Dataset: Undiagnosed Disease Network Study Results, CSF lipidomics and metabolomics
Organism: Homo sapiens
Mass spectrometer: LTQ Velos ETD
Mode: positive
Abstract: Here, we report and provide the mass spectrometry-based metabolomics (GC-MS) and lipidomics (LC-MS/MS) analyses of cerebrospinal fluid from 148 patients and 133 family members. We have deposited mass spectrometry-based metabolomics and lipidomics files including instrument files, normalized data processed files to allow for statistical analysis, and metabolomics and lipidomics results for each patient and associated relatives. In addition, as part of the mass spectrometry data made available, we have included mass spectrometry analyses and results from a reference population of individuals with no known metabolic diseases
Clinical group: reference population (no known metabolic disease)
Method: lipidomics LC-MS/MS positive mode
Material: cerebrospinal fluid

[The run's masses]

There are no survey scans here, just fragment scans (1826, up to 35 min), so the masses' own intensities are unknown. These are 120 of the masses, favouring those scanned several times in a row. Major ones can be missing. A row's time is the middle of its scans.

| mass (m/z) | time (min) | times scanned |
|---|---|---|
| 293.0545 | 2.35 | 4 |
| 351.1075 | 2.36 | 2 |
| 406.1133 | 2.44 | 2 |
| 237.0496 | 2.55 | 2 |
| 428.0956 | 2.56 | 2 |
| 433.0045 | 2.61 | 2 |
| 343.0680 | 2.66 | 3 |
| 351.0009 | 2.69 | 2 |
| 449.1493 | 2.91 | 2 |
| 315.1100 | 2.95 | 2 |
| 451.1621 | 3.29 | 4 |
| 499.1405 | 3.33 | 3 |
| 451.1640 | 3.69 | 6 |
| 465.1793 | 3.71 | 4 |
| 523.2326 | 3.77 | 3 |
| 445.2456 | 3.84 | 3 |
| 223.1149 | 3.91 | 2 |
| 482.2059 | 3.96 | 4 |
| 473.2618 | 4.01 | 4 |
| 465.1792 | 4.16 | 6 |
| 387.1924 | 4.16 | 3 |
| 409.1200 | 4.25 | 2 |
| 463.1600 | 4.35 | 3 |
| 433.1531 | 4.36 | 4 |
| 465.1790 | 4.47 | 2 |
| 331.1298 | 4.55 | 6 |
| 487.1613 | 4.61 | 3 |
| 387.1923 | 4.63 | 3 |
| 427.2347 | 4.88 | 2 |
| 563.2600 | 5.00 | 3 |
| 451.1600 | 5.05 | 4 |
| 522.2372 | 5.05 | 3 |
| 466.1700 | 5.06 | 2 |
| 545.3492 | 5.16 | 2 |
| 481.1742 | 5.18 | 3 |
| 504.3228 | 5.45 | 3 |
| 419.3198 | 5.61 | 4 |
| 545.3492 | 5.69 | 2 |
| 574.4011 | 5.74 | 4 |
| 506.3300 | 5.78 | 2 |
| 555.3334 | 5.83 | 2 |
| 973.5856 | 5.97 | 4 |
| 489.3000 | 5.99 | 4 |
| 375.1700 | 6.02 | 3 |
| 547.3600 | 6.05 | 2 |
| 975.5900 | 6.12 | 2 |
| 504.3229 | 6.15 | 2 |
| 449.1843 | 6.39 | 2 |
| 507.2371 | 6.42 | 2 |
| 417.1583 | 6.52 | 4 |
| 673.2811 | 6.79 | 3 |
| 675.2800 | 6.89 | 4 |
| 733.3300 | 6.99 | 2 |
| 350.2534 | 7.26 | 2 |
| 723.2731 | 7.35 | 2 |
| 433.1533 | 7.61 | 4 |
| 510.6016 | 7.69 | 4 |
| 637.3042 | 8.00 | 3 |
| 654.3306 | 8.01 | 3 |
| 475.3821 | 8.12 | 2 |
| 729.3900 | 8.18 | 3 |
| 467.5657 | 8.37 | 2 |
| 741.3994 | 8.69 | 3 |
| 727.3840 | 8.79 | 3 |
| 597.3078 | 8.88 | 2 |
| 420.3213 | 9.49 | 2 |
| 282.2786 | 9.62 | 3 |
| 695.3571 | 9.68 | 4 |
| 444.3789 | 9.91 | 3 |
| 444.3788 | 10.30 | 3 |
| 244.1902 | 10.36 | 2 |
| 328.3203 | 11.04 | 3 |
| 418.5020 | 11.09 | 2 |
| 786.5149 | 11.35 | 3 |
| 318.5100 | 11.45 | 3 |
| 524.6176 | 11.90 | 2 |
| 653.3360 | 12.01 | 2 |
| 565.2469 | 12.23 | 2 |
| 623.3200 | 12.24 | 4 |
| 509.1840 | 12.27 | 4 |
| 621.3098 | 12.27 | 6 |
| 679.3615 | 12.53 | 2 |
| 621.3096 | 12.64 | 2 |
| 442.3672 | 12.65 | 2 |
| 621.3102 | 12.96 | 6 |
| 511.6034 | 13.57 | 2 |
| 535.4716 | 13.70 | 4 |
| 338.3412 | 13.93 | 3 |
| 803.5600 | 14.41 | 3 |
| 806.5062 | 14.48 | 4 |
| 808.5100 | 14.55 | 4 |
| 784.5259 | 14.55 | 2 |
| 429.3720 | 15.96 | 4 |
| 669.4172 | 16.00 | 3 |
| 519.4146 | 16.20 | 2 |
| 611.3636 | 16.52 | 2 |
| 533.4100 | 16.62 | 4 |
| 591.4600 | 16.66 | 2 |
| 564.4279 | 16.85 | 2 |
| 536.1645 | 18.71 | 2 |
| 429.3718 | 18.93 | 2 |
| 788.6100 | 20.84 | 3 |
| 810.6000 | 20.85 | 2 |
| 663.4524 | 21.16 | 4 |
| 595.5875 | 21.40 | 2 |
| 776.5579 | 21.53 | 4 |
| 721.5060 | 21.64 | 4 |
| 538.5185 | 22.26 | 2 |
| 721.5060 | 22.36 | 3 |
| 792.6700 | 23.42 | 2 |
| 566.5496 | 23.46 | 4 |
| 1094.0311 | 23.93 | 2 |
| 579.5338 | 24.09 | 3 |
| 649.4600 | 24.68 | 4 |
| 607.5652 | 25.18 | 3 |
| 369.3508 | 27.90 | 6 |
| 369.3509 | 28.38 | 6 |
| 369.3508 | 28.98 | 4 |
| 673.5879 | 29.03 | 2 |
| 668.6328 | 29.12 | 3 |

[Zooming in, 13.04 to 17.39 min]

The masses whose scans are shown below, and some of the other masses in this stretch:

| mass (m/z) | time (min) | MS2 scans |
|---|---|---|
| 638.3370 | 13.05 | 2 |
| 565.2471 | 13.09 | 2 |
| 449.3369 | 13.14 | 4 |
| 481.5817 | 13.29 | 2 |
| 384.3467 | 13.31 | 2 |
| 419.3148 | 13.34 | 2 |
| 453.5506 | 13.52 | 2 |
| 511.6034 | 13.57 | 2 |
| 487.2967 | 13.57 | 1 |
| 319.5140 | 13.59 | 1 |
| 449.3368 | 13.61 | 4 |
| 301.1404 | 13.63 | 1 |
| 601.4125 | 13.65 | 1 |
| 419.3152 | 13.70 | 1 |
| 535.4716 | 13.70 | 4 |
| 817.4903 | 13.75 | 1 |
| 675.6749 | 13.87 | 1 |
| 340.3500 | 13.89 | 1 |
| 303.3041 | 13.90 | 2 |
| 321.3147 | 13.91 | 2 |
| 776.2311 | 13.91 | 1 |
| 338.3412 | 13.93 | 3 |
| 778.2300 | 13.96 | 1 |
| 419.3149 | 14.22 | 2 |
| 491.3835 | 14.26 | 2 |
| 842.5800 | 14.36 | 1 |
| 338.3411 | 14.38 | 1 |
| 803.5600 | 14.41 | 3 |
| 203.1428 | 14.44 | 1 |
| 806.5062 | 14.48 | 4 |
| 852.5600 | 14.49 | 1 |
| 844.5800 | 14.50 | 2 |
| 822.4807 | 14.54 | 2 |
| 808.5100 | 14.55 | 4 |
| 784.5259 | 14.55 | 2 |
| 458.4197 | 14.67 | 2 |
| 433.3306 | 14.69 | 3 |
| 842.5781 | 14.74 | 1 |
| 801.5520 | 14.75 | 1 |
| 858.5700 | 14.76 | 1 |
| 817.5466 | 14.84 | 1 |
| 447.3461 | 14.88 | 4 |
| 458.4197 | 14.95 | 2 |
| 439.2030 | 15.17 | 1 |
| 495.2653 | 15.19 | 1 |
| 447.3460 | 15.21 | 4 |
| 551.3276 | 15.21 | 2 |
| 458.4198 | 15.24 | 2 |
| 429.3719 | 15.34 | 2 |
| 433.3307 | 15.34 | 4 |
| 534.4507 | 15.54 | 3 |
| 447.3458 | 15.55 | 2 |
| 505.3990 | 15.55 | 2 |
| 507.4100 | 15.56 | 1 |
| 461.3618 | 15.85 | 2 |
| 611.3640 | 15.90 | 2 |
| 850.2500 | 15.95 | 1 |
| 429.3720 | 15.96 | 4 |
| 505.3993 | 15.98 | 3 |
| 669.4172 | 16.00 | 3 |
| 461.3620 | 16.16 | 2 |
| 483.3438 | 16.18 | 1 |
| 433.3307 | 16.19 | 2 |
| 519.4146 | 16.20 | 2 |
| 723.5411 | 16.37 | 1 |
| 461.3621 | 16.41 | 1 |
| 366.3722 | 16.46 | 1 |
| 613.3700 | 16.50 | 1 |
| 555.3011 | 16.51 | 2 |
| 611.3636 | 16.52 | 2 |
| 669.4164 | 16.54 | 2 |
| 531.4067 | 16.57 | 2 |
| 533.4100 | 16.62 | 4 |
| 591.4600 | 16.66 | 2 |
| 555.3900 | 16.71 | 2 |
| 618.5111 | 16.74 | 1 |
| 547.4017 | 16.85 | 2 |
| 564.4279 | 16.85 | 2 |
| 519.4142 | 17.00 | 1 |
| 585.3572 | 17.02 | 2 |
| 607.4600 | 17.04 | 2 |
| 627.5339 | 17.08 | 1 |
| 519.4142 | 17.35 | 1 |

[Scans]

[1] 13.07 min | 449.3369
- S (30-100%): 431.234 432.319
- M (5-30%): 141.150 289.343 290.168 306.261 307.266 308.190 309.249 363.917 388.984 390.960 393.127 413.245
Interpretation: Tentative composition C26H45N2O4+. A better scan would help confirm this. Some main peaks are unassigned, so the spectrum may be mixed.

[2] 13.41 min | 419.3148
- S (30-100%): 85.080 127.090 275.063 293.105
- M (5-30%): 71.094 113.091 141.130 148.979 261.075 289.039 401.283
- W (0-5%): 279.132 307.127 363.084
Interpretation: Composition C26H43O4+; not identified further. A better scan would help confirm this. Some main peaks are unassigned, so the spectrum may be mixed.

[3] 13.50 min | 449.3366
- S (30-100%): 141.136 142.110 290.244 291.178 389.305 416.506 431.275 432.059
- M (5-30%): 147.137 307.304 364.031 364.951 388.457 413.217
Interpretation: Tentative composition C26H45N2O4+. A better scan would help confirm this. Some main peaks are unassigned, so the spectrum may be mixed.

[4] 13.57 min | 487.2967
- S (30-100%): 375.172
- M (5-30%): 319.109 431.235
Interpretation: [M+H]+ of C29H43O4P; best candidate, uncertain: CC(C)(C)c1cc2c(c(C(C)(C)C)c1)OP(=O)(O)Oc1c(cc(C(C)(C)C)cc1C(C)(C)C)C2. Confidence 0.54. Class: Organic phosphoric acids and derivatives.
Structure candidates for C29H43O4P [M+H]+, most likely first: CC(C)(C)c1cc2c(c(C(C)(C)C)c1)OP(=O)(O)Oc1c(cc(C(C)(C)C)cc1C(C)(C)C)C2: 54%; CC(C)(C)c1ccc2c(C(C)(C)C)c1Cc1c(C(C)(C)C)ccc(c1C(C)(C)C)OP(=O)(O)O2: 4%; COP1(=O)Oc2c(cc(C(C)(C)C)cc2C(C)(C)C)-c2cc(C(C)(C)C)cc(C(C)(C)C)c2O1: 4%; CC(C)(C)c1cc2c(c(C(C)(C)C)c1)Cc1c(cc(C(C)(C)C)cc1C(C)(C)C)OP(=O)(O)O2: 4%; something else: 34%
Peak assignments: 319.109 = C17H20O4P+; 375.172 = C21H28O4P+; 431.235 = C25H36O4P+

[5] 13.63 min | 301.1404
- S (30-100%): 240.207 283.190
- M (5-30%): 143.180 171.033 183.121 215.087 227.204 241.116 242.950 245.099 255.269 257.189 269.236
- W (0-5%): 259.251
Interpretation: Tentative composition C16H22NaO4+. This ion alone may not settle the call.

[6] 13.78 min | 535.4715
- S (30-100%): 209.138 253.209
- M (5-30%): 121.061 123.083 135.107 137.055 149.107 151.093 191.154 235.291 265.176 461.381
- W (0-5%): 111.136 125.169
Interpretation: Composition C34H63O4+; not identified further. A better scan would help confirm this.

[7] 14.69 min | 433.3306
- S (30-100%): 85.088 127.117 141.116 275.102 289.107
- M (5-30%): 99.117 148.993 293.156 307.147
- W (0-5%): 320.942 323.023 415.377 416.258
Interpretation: Tentative composition C27H45O4+. A better scan would help confirm this. Some main peaks are unassigned, so the spectrum may be mixed.

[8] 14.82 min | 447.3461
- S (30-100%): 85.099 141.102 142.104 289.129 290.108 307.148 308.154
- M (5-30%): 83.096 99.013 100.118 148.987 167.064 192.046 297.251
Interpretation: Tentative composition C28H47O4+. A better scan would help confirm this. Some main peaks are unassigned, so the spectrum may be mixed.

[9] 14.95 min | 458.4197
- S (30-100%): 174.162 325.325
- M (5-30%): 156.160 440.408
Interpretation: Composition C27H56NO4+; not identified further. A better scan would help confirm this.

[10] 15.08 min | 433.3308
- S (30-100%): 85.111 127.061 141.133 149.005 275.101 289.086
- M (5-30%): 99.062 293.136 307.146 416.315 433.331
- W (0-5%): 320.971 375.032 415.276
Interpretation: Tentative composition C27H45O4+. A better scan would help confirm this. Some main peaks are unassigned, so the spectrum may be mixed.

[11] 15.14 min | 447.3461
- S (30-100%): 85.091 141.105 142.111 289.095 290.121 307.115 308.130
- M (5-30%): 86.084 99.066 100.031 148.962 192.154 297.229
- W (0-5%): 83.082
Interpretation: Tentative composition C28H47O4+. A better scan would help confirm this. Some main peaks are unassigned, so the spectrum may be mixed.

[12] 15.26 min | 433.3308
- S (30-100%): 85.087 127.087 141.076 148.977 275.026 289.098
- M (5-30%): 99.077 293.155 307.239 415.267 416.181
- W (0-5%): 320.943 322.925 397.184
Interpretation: Tentative composition C27H45O4+. A better scan would help confirm this. Some main peaks are unassigned, so the spectrum may be mixed.

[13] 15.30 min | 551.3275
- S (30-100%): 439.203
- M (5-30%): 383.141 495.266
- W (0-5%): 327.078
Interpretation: [M+H]+ of C34H47O4P; best candidate, uncertain: bis(2,4-ditert-butylphenyl) phenyl phosphate, CC(C)(C)c1ccc(OP(=O)(Oc2ccccc2)Oc2ccc(C(C)(C)C)cc2C(C)(C)C)c(C(C)(C)C)c1. Confidence 0.55. Class: Organic phosphoric acids and derivatives.
Structure candidates for C34H47O4P [M+H]+, most likely first: bis(2,4-ditert-butylphenyl) phenyl phosphate, CC(C)(C)c1ccc(OP(=O)(Oc2ccccc2)Oc2ccc(C(C)(C)C)cc2C(C)(C)C)c(C(C)(C)C)c1: 55%; something else: 45%
Peak assignments: 383.141 = C22H24O4P+; 439.203 = C26H32O4P+; 495.266 = C30H40O4P+

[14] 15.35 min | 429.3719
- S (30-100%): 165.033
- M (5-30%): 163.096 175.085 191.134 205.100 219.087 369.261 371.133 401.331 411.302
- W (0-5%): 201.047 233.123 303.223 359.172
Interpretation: Tentative composition C29H49O2+.

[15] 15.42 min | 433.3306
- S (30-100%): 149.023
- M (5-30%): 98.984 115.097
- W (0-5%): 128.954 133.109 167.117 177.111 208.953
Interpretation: Tentative composition C27H45O4+. Confidence 0.58.
Structure candidates for C27H44O4 [M+H]+, most likely first: 2-O-decyl 1-O-nonyl benzene-1,2-dicarboxylate, CCCCCCCCCCOC(=O)c1ccccc1C(=O)OCCCCCCCCC: 16%; something else: 84%
Peak assignments: 149.023 = C8H5O3+

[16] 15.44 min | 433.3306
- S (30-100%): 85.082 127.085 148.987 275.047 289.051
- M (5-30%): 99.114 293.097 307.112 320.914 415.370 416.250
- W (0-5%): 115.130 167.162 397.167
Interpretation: Tentative composition C27H45O4+. A better scan would help confirm this. Some main peaks are unassigned, so the spectrum may be mixed.

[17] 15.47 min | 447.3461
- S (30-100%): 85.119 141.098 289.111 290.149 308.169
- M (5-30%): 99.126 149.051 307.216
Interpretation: Tentative composition C28H47O4+. A better scan would help confirm this. Some main peaks are unassigned, so the spectrum may be mixed.

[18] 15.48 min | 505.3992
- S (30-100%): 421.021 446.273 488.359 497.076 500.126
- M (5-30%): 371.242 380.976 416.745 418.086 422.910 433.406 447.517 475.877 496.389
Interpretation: Tentative composition C30H53N2O4+. A better scan would help confirm this. Some main peaks are unassigned, so the spectrum may be mixed.

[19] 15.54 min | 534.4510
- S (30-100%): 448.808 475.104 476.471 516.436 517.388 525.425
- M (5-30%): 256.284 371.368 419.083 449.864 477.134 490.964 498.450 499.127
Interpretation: Tentative composition C33H60NO4+. A better scan would help confirm this. Some main peaks are unassigned, so the spectrum may be mixed.

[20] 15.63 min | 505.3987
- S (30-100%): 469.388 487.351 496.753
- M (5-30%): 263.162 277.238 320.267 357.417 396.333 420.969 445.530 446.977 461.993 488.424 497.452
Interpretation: Tentative composition C30H53N2O4+. A better scan would help confirm this. Some main peaks are unassigned, so the spectrum may be mixed.

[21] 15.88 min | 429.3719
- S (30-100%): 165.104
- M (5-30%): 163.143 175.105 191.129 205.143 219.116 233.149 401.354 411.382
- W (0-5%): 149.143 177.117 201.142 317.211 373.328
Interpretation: Composition C29H49O2+; not identified further. A better scan would help confirm this. Some main peaks are unassigned, so the spectrum may be mixed.

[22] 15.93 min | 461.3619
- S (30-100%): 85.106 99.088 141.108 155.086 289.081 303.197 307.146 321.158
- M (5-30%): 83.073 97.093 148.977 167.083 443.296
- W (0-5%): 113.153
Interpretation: Tentative composition C29H49O4+. A better scan would help confirm this. Some main peaks are unassigned, so the spectrum may be mixed.

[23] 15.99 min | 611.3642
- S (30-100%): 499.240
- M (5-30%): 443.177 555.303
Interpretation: Tentative composition C40H52O3P+. Confidence 0.66. Class: Benzene and substituted derivatives.
Structure candidates for C40H51O3P [M+H]+, most likely first: CC(C)(C)c1ccc(OP(Oc2ccc(-c3ccccc3)cc2)Oc2ccc(C(C)(C)C)cc2C(C)(C)C)c(C(C)(C)C)c1 (in silico): 10%; something else: 90%
Peak assignments: 443.177 = C28H28O3P+; 499.240 = C32H36O3P+; 555.303 = C36H44O3P+

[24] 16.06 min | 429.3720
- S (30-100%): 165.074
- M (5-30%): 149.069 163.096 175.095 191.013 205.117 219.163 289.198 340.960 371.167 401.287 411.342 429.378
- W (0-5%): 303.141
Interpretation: Composition C29H49O2+; not identified further. A better scan would help confirm this. Some main peaks are unassigned, so the spectrum may be mixed.

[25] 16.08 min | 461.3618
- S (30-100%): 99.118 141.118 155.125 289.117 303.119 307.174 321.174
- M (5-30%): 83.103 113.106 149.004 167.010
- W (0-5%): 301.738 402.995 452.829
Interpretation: Composition C29H49O4+; not identified further. A better scan would help confirm this. Some main peaks are unassigned, so the spectrum may be mixed.

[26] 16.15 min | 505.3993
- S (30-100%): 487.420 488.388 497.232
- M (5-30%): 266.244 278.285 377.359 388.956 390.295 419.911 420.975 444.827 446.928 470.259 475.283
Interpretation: Tentative composition C30H53N2O4+. A better scan would help confirm this. Some main peaks are unassigned, so the spectrum may be mixed.

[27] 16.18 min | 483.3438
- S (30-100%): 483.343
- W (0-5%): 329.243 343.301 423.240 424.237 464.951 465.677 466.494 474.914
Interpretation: Composition C29H48NaO4+; not identified further. This ion alone may not settle the call.

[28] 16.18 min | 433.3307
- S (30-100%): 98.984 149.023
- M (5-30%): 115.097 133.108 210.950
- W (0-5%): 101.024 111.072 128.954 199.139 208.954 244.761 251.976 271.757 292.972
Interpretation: Tentative composition C27H45O4+. Confidence 0.58.
Structure candidates for C27H44O4 [M+H]+, most likely first: 2-O-decyl 1-O-nonyl benzene-1,2-dicarboxylate, CCCCCCCCCCOC(=O)c1ccccc1C(=O)OCCCCCCCCC: 10%; something else: 90%
Peak assignments: 149.023 = C8H5O3+

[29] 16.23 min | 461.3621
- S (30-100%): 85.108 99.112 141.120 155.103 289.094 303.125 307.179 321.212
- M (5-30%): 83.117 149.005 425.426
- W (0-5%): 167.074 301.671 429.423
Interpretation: Composition C29H49O4+; not identified further. A better scan would help confirm this. Some main peaks are unassigned, so the spectrum may be mixed.

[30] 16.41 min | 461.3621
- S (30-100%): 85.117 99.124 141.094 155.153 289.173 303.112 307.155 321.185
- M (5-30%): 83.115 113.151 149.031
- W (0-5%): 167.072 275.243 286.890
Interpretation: Tentative composition C29H49O4+. A better scan would help confirm this. Some main peaks are unassigned, so the spectrum may be mixed.

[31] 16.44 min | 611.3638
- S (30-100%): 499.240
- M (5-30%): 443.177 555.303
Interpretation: Tentative composition C40H52O3P+. Confidence 0.66. Class: Benzene and substituted derivatives.
Structure candidates for C40H51O3P [M+H]+, most likely first: CC(C)(C)c1ccc(OP(Oc2ccc(-c3ccccc3)cc2)Oc2ccc(C(C)(C)C)cc2C(C)(C)C)c(C(C)(C)C)c1 (in silico): 10%; something else: 90%
Peak assignments: 443.177 = C28H28O3P+; 499.240 = C32H36O3P+; 555.303 = C36H44O3P+

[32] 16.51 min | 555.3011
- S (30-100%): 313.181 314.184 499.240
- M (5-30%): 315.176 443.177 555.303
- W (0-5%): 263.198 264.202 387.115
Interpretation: Neutral losses: C4H8 to 499.240. Formula candidates: C26H43N4O9+ 0.11.

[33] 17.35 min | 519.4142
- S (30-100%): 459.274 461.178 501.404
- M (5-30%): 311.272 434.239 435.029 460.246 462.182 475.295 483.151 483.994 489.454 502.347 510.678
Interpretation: Tentative composition C31H55N2O4+.

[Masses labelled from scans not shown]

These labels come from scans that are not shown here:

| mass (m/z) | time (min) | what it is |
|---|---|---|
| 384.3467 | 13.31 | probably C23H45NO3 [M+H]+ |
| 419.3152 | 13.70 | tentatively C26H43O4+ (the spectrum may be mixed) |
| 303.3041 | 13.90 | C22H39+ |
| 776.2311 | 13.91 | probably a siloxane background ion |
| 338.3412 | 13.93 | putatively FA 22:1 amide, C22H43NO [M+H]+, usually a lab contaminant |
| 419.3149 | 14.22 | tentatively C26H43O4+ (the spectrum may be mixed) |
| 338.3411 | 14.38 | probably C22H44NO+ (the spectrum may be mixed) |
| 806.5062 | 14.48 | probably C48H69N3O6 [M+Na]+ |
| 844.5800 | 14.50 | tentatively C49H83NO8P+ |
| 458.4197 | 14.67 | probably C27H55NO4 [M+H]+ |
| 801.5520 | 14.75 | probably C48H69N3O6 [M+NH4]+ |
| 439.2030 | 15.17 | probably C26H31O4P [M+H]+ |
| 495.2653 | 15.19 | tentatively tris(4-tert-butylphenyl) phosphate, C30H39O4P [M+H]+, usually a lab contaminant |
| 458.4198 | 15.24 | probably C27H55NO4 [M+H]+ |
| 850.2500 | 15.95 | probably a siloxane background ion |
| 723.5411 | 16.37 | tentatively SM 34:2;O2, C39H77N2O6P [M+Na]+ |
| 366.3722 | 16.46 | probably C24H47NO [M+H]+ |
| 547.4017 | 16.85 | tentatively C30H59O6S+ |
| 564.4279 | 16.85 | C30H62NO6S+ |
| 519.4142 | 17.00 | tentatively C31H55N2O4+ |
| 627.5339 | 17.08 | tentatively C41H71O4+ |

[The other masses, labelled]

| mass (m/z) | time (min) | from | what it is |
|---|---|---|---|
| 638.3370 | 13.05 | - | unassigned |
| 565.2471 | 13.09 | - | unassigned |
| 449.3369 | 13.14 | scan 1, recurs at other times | tentatively C26H45N2O4+ (the spectrum may be mixed) (perhaps background, or a peak's tail) |
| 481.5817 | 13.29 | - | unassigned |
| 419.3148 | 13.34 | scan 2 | probably C26H43O4+ (the spectrum may be mixed) |
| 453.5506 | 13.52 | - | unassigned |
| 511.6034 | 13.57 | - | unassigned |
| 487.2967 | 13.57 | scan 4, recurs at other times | tentatively CC(C)(C)c1cc2c(c(C(C)(C)C)c1)OP(=O)(O)Oc1c(cc(C(C)(C)C)cc1C(C)(C)C)C2, C29H43O4P [M+H]+, usually a lab contaminant (perhaps background, or a peak's tail) |
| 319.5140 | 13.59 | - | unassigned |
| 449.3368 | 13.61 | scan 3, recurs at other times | tentatively C26H45N2O4+ (the spectrum may be mixed) (perhaps background, or a peak's tail) |
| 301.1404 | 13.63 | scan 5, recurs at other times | tentatively C16H22NaO4+ (perhaps background, or a peak's tail) |
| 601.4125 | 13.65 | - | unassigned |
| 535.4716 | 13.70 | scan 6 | probably C34H63O4+ |
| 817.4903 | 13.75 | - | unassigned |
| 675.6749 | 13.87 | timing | probably [2M+H]+ of the molecule that gives 338.3412 (putatively FA 22:1 amide), usually a lab contaminant |
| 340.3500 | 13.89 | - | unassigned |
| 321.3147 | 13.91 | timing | probably [M+H-NH3]+ of the molecule that gives 338.3412 (putatively FA 22:1 amide), usually a lab contaminant |
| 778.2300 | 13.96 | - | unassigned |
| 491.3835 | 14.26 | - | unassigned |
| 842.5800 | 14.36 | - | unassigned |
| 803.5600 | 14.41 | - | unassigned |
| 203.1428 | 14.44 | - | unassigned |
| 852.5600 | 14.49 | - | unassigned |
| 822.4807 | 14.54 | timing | probably [M+K]+ of the molecule that gives 806.5062 (C48H69N3O6) |
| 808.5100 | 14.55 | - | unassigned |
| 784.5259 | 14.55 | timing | probably [M+H]+ of the molecule that gives 806.5062 (C48H69N3O6) |
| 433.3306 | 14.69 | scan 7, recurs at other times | tentatively C27H45O4+ (the spectrum may be mixed) (perhaps background, or a peak's tail) |
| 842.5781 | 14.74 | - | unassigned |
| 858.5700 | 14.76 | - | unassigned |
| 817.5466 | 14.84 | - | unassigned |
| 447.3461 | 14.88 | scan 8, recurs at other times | tentatively C28H47O4+ (the spectrum may be mixed) (perhaps background, or a peak's tail) |
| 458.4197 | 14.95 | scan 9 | probably C27H56NO4+ |
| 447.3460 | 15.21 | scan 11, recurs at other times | tentatively C28H47O4+ (the spectrum may be mixed) (perhaps background, or a peak's tail) |
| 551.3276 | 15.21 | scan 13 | tentatively bis(2,4-ditert-butylphenyl) phenyl phosphate, C34H47O4P [M+H]+, usually a lab contaminant |
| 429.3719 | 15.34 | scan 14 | tentatively C29H49O2+ |
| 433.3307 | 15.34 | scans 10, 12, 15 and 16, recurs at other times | tentatively C27H45O4+ (the spectrum may be mixed) (perhaps background, or a peak's tail) |
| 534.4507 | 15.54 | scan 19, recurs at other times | tentatively C33H60NO4+ (the spectrum may be mixed) (perhaps background, or a peak's tail) |
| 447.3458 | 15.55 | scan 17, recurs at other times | tentatively C28H47O4+ (the spectrum may be mixed) (perhaps background, or a peak's tail) |
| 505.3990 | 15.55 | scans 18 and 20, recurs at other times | tentatively C30H53N2O4+ (the spectrum may be mixed) (perhaps background, or a peak's tail) |
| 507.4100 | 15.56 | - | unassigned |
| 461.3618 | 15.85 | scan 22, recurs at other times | tentatively C29H49O4+ (the spectrum may be mixed) (perhaps background, or a peak's tail) |
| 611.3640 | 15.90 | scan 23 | tentatively C40H52O3P+ |
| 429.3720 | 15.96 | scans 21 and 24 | probably C29H49O2+ (the spectrum may be mixed) |
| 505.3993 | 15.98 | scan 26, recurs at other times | tentatively C30H53N2O4+ (the spectrum may be mixed) (perhaps background, or a peak's tail) |
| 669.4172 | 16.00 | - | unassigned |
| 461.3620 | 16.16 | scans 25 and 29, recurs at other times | probably C29H49O4+ (the spectrum may be mixed) (perhaps background, or a peak's tail) |
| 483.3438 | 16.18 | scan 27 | probably C29H48NaO4+ |
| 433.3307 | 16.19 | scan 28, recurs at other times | tentatively C27H45O4+ (perhaps background, or a peak's tail) |
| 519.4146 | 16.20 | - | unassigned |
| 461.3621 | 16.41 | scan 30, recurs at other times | tentatively C29H49O4+ (the spectrum may be mixed) (perhaps background, or a peak's tail) |
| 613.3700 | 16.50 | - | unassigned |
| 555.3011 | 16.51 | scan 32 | unassigned |
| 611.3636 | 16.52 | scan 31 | tentatively C40H52O3P+ |
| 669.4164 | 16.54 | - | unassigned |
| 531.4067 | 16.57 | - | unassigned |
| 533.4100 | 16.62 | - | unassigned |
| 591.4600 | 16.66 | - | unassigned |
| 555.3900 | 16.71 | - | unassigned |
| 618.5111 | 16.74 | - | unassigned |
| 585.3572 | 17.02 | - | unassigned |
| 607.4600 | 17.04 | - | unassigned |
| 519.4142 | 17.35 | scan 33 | tentatively C31H55N2O4+ |

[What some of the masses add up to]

- At 13.93 min, 3 masses probably come from one molecule, putatively FA 22:1 amide (C22H43NO), usually a lab contaminant: 338.3412 [M+H]+, 675.6749 [2M+H]+ and 321.3147 [M+H-NH3]+.
- At 14.48 min, 3 masses probably come from one molecule, C48H69N3O6: 806.5062 [M+Na]+, 784.5259 [M+H]+ and 822.4807 [M+K]+.